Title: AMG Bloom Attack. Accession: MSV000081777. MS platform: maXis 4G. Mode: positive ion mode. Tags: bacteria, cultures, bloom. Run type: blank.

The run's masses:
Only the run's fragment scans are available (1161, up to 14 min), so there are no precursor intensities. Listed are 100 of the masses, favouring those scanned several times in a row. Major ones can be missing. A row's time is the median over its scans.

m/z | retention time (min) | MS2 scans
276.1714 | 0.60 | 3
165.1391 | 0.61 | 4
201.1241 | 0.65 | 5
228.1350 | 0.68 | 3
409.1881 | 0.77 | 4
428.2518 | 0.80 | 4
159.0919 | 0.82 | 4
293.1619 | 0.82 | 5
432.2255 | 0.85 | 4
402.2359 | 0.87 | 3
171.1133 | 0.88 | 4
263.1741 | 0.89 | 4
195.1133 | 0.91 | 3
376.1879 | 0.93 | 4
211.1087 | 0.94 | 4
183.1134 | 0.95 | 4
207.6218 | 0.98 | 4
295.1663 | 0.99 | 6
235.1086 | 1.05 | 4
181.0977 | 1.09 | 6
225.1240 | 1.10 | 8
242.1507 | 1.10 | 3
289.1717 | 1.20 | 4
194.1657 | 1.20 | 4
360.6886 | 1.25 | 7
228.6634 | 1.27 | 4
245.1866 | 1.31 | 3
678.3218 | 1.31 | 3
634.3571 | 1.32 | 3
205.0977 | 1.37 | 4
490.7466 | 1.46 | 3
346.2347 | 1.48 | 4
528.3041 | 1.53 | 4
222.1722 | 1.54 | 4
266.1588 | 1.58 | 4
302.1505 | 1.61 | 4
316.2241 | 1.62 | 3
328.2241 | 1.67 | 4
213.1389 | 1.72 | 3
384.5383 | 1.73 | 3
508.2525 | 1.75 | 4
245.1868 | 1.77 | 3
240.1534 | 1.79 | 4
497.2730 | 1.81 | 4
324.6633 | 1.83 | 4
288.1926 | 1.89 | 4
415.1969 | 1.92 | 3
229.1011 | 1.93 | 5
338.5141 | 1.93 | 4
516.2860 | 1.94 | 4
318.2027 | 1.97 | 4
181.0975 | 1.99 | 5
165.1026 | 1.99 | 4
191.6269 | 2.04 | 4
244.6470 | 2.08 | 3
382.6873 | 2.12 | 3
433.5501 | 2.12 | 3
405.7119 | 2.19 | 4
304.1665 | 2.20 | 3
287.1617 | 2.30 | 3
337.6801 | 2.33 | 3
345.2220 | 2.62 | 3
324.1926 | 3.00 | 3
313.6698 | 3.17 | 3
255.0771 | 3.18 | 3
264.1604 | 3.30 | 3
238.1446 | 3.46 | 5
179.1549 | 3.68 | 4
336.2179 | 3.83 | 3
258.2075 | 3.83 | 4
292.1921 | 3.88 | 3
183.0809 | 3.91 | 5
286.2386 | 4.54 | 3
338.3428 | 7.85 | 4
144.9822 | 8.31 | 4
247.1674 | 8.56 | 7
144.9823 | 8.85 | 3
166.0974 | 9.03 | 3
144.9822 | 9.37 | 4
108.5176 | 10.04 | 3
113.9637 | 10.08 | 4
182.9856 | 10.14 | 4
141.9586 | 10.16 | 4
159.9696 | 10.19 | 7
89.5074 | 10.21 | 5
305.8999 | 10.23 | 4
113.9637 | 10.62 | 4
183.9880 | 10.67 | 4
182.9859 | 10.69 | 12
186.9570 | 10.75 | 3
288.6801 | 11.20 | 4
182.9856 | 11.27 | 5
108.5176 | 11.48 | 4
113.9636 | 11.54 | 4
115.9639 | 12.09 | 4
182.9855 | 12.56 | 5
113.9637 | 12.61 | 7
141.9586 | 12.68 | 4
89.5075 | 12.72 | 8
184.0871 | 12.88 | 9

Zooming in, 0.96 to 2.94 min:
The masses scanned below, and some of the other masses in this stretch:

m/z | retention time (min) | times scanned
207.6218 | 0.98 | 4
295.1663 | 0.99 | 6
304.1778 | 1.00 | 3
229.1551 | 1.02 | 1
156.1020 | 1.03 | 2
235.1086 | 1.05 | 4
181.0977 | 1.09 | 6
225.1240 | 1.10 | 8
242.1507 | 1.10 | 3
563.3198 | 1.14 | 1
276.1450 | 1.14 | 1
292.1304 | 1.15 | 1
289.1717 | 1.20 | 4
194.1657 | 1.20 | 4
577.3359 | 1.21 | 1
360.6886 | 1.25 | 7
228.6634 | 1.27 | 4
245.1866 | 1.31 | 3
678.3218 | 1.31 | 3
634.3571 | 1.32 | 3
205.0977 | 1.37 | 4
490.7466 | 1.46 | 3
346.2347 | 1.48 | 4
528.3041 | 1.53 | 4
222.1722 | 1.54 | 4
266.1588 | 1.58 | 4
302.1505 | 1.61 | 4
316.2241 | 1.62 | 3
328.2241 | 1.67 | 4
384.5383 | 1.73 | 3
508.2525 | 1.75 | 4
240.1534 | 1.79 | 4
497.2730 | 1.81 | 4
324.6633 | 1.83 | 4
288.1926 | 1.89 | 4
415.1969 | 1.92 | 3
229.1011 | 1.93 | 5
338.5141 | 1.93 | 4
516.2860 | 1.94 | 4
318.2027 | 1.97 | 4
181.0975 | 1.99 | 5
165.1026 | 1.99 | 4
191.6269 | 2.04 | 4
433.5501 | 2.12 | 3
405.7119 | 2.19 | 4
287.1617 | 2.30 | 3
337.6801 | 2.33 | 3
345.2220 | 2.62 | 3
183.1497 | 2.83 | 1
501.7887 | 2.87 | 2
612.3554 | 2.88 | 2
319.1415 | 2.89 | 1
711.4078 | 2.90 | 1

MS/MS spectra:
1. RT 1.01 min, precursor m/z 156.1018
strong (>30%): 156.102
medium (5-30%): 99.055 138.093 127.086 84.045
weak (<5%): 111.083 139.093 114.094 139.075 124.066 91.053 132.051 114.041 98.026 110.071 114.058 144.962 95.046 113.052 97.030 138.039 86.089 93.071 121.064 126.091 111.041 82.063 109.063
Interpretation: The ion is C8H14NO2+. A better scan would help confirm this.

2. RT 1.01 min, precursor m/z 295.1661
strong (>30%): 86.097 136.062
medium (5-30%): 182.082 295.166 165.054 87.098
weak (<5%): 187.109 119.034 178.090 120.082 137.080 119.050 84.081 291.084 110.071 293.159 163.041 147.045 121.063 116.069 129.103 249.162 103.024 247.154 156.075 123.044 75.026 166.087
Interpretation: [M+H]+ of C15H22N2O4; probably H-Leu-Tyr-OH, CC(C)CC(N)C(=O)NC(Cc1ccc(O)cc1)C(=O)O or a near isomer. Estimated probability 0.79. Class: Carboxylic acids and derivatives.
Peak formulas, by exact mass:
  86.097 C5H12N+
  136.062 C7H8N2O+•
  165.054 C9H9O3+
  182.082 C9H12NO3+
  187.109 C8H15N2O3+
Candidates for C15H22N2O4 [M+H]+, with the chance of each:
  H-Leu-Tyr-OH, CC(C)CC(N)C(=O)NC(Cc1ccc(O)cc1)C(=O)O 0.26
  Ile-Tyr, CCC(C)C(N)C(=O)NC(Cc1ccc(O)cc1)C(=O)O 0.13
  none of these 0.61

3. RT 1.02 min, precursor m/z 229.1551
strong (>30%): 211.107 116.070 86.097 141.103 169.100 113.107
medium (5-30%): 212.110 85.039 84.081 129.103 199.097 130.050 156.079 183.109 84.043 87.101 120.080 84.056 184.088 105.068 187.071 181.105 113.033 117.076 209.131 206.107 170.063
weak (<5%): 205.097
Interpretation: Ion C11H21N2O3+, likely [M+H]+ of C11H20N2O3; structure open. Estimated probability 0.92.
Peak formulas, by exact mass:
  84.081 C5H10N+
  85.039 C3H5N2O+
  86.097 C5H12N+
  113.107 C6H13N2+
  116.070 C5H10NO2+
  120.080 C8H10N+
  129.103 C6H13N2O+
  130.050 C5H8NO3+ loss of C6H13N
  141.103 C7H13N2O+ loss of C4H8O2

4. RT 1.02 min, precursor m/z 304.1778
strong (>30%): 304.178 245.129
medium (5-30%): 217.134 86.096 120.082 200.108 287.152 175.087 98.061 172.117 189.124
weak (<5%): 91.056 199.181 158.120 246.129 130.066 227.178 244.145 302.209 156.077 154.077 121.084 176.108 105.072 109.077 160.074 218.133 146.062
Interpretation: Ion C15H22N5O2+, likely [M+H]+ of C15H21N5O2; structure open. Estimated probability 0.75.
Peak formulas, by exact mass:
  86.096 C5H12N+
  98.061 C5H8NO+
  120.082 C8H10N+
  156.077 C6H10N3O2+
  175.087 C10H11N2O+
  200.108 C13H14NO+
  217.134 C13H17N2O+ loss of C2H5N3O
  244.145 C14H18N3O+ loss of CH4N2O
  245.129 C14H17N2O2+ loss of CH5N3
  304.178 C15H22N5O2+ (precursor)
Candidates for C15H21N5O2 [M+H]+, with the chance of each:
  N=C(N)NCCCC1NC(=O)C(Cc2ccccc2)NC1=O 0.41
  none of these 0.59

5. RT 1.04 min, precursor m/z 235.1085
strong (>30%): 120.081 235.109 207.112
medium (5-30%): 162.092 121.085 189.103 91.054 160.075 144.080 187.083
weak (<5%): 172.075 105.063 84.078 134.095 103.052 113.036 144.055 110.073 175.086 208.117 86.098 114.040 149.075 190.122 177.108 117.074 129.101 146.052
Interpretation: Neutral losses: CO to 207.112. Ranked ion formulas (unconfirmed): C12H15N2O3+, score 0.96. The first would be C12H14N2O3 as [M+H]+. Assuming C12H15N2O3+: assigned product ions: 207.112 C11H15N2O2+, 189.103 C11H13N2O+, 162.092 C10H12NO+, 160.075 C10H10NO+, 144.080 C10H10N+, 120.081 C8H10N+, 91.054 C7H7+. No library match.

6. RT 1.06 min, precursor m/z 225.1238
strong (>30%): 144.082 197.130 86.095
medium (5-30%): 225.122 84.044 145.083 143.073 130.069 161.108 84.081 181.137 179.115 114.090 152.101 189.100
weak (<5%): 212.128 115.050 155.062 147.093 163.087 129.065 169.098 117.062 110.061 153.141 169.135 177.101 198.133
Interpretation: The ion is C11H17N2O3+. A better scan would help confirm this.

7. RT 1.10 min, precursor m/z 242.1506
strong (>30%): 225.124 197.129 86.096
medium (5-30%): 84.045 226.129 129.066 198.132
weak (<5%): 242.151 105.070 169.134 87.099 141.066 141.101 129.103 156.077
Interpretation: [M+H]+ of C11H19N3O3; a weak lead is CC(C)CC1NC(=O)C(CCC(N)=O)NC1=O or something close to it. Estimated probability 0.63. Class: Carboxylic acids and derivatives.
Peak formulas, by exact mass:
  84.045 C4H6NO+
  86.096 C5H12N+
  105.070 C8H9+
  129.066 C5H9N2O2+
  197.129 C10H17N2O2+ loss of CH3NO
  225.124 C11H17N2O3+ loss of NH3
  242.151 C11H20N3O3+ (precursor)

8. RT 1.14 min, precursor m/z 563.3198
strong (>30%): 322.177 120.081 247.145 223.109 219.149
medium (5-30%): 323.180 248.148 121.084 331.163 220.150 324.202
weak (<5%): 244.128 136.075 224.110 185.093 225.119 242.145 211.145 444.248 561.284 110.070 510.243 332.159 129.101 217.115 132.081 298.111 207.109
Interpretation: Ion C27H43N6O7+, likely [M+H]+ of C27H42N6O7; structure open. Estimated probability 0.84. Class: Polypeptides.
Peak formulas, by exact mass:
  120.081 C8H10N+
  136.075 C8H10NO+
  219.149 C13H19N2O+
  247.145 C14H19N2O2+
  322.177 C16H24N3O4+
  324.202 C14H30NO7+

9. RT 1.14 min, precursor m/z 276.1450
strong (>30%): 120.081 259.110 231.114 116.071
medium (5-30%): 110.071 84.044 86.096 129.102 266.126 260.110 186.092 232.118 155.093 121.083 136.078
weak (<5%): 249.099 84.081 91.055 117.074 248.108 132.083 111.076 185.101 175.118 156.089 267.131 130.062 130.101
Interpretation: Best ion formula, uncertain: C12H22NO6+. The call may need more than this one scan.

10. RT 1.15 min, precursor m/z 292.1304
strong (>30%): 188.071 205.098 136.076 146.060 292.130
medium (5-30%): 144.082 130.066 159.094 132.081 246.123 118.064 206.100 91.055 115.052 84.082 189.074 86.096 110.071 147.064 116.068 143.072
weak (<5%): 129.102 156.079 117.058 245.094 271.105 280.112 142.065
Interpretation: [M+H]+ of C14H17N3O4; probably NC(CO)C(=O)NC(Cc1c[nH]c2ccccc12)C(=O)O or a near isomer. Estimated probability 0.74. Class: Carboxylic acids and derivatives.
Peak formulas, by exact mass:
  84.082 C5H10N+
  86.096 C5H12N+
  91.055 C7H7+
  110.071 C5H8N3+
  129.102 C6H13N2O+
  130.066 C9H8N+
  132.081 C9H10N+
  136.076 C8H10NO+
  146.060 C9H8NO+
  188.071 C11H10NO2+
  205.098 C11H13N2O2+ loss of C3H5NO2
  246.123 C13H16N3O2+ loss of CH2O2
  292.130 C14H18N3O4+ (precursor)

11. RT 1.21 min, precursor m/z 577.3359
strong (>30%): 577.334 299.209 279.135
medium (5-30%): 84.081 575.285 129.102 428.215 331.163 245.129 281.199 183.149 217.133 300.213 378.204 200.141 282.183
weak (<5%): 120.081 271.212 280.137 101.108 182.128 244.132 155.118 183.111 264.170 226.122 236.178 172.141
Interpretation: Ion C28H45N6O7+, likely [M+H]+ of C28H44N6O7; structure open. Estimated probability 0.80.
Peak formulas, by exact mass:
  84.081 C5H10N+
  101.108 C5H13N2+
  120.081 C8H10N+
  129.102 C6H13N2O+
  155.118 C8H15N2O+
  182.128 C9H16N3O+
  183.149 C10H19N2O+
  217.133 C13H17N2O+
  226.122 C15H16NO+
  245.129 C14H17N2O2+
  264.170 C14H22N3O2+
  271.212 C13H27N4O2+
  279.135 C15H15N6+
  281.199 C16H27NO3+•
  282.183 C16H26O4+•
  299.209 C14H27N4O3+
  378.204 C21H30O6+•
  428.215 C18H30N5O7+
  577.334 C28H45N6O7+ (precursor)

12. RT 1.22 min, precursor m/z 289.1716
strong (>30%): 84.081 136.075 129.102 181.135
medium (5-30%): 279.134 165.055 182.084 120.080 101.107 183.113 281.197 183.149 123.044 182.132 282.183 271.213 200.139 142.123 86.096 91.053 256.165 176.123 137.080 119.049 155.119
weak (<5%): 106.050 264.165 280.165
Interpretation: Low-mass fragments fit 155.119 C8H15N2O+, 120.080 C8H10N+, 101.107 C5H13N2+, 84.081 C5H10N+. Often a marker: 120.080 (phenylalanine immonium), 84.081 (lysine or pipecolate immonium); isomers are possible. No formula scored well. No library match.

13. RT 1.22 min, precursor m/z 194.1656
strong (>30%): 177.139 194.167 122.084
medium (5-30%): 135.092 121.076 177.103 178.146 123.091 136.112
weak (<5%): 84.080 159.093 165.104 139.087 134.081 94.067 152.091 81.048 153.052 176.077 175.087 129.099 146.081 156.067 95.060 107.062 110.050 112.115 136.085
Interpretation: Neutral losses: NH3 to 177.139, C3H9N to 135.092. Ranked ion formulas (unconfirmed): C11H20N3+, score 0.95. The first would be C11H19N3 as [M+H]+. Assuming C11H20N3+: assigned ions: 177.139 C11H17N2+, 136.112 C9H14N+, 135.092 C8H11N2+, 123.091 C7H11N2+, 121.076 C7H9N2+, 84.080 C5H10N+. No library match.

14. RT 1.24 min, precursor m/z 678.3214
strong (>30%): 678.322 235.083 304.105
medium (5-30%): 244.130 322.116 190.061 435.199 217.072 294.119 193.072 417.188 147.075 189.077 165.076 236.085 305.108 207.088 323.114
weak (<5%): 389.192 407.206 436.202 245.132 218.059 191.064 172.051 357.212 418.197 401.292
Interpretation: Ion C29H44N9O10+, likely [M+H]+ of C29H43N9O10; structure open. Estimated probability 0.74.
Peak formulas, by exact mass:
  165.076 C6H13O5+
  172.051 C9H6N3O+
  190.061 C9H8N3O2+
  207.088 C9H11N4O2+
  217.072 C10H9N4O2+
  235.083 C10H11N4O3+
  389.192 C17H29N2O8+
  407.206 C22H31O7+
  678.322 C29H44N9O10+ (precursor)

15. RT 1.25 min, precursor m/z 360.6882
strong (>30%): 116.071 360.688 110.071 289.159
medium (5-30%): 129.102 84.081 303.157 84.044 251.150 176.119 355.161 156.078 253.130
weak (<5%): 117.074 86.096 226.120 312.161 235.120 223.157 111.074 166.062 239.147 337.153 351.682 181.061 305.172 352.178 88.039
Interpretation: Low-mass fragments fit 129.102 C6H13N2O+, 116.071 C5H10NO2+, 110.071 C5H8N3+, 84.081 C5H10N+, 84.044 C4H6NO+. Often a marker: 110.071 (histidine immonium); isomers are possible. No formula scored well. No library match.

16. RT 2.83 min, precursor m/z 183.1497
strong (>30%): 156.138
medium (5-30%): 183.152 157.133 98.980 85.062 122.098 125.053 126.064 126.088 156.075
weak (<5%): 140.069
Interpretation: Ion C10H19N2O+, likely [M+H]+ of C10H18N2O; structure open. Estimated probability 0.79.
Peak formulas, by exact mass:
  156.138 C9H18NO+ loss of HCN
  157.133 C8H17N2O+ loss of C2H2

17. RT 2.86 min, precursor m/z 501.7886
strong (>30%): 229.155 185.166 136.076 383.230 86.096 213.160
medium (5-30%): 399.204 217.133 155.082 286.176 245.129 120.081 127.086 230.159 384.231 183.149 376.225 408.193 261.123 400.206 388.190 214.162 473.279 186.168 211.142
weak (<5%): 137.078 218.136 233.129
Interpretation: Low-mass fragments fit 155.082 C7H11N2O2+, 136.076 C8H10NO+, 127.086 C6H11N2O+, 120.081 C8H10N+, 86.096 C5H12N+. Often a marker: 136.076 (tyrosine immonium), 120.081 (phenylalanine immonium), 86.096 (leucine or isoleucine immonium); isomers are possible. No formula scored well. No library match.

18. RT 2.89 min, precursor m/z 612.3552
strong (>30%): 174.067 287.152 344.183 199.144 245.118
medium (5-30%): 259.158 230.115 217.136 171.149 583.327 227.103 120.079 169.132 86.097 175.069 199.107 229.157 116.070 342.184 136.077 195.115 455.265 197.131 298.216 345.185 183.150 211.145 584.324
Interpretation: Low-mass fragments fit 116.070 C5H10NO2+, 86.097 C5H12N+. No formula scored well. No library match.

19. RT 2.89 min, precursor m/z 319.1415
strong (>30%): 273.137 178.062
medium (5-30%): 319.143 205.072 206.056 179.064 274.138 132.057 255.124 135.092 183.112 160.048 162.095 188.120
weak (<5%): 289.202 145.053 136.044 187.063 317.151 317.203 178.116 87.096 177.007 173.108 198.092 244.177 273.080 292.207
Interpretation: Ion C15H19N4O4+, likely [M+H]+ of C15H18N4O4; structure open.

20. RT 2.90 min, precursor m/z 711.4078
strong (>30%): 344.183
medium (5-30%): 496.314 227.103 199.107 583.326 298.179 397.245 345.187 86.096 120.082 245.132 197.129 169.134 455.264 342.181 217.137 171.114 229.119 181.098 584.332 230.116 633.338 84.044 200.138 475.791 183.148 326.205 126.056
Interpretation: Low-mass fragments fit 169.134 C9H17N2O+, 86.096 C5H12N+, 84.044 C4H6NO+. Often a marker: 86.096 (leucine or isoleucine immonium); isomers are possible. No formula scored well. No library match.

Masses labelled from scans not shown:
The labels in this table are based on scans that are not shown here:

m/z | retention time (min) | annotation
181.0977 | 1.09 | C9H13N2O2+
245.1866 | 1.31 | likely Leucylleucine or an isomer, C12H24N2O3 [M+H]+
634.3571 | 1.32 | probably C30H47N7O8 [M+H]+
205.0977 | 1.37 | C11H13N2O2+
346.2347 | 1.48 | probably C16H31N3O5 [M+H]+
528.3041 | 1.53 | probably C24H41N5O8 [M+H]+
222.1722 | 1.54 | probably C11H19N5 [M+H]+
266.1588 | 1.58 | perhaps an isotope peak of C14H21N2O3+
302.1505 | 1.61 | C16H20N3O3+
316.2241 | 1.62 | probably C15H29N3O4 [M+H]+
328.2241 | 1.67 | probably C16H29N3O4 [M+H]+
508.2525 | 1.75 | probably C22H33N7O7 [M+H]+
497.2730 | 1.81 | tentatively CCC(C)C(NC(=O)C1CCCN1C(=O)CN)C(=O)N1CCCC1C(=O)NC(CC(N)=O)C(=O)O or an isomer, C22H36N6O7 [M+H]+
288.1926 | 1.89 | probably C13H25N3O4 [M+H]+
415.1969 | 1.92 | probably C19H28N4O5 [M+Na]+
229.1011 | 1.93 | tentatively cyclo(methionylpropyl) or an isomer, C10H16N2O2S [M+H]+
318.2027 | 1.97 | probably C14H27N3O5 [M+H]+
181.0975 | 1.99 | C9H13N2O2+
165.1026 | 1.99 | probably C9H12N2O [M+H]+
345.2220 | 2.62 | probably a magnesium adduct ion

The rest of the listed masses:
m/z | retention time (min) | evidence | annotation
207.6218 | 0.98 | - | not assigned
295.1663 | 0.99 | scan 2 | likely H-Leu-Tyr-OH or an isomer, C15H22N2O4 [M+H]+
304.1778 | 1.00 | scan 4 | probably C15H21N5O2 [M+H]+
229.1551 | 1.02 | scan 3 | probably C11H20N2O3 [M+H]+
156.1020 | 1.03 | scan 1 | probably C8H14NO2+
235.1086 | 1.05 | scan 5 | not assigned
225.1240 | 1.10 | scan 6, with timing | probably [M+H-NH3]+ of the molecule that gives 242.1507 (tentatively CC(C)CC1NC(=O)C(CCC(N)=O)NC1=O or an isomer)
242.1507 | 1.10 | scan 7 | tentatively CC(C)CC1NC(=O)C(CCC(N)=O)NC1=O or an isomer, C11H19N3O3 [M+H]+
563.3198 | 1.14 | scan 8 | probably C27H42N6O7 [M+H]+
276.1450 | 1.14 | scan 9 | tentatively C12H22NO6+
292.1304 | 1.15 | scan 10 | likely NC(CO)C(=O)NC(Cc1c[nH]c2ccccc12)C(=O)O or an isomer, C14H17N3O4 [M+H]+
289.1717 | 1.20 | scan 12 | not assigned
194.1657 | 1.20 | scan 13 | not assigned
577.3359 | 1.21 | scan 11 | probably C28H44N6O7 [M+H]+
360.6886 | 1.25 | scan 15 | not assigned
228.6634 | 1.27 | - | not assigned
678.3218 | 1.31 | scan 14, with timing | probably C29H43N9O10 [M+H]+, though it may just be [M+2Na-H]+ of the molecule that gives 634.3571 (C30H47N7O8)
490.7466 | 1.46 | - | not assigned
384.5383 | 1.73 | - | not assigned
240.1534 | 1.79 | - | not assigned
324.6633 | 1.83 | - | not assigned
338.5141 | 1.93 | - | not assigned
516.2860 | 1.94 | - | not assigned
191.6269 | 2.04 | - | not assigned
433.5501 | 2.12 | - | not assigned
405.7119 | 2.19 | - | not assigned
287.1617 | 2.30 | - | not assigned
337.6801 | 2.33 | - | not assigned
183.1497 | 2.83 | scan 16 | probably C10H18N2O [M+H]+
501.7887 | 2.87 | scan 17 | not assigned
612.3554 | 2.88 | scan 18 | not assigned
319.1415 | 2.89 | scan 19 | probably C15H18N4O4 [M+H]+
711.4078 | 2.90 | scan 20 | not assigned

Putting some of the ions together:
- At 1.10 min, 2 masses probably come from one molecule, tentatively CC(C)CC1NC(=O)C(CCC(N)=O)NC1=O or an isomer (C11H19N3O3): 242.1507 [M+H]+ and 225.1240 [M+H-NH3]+.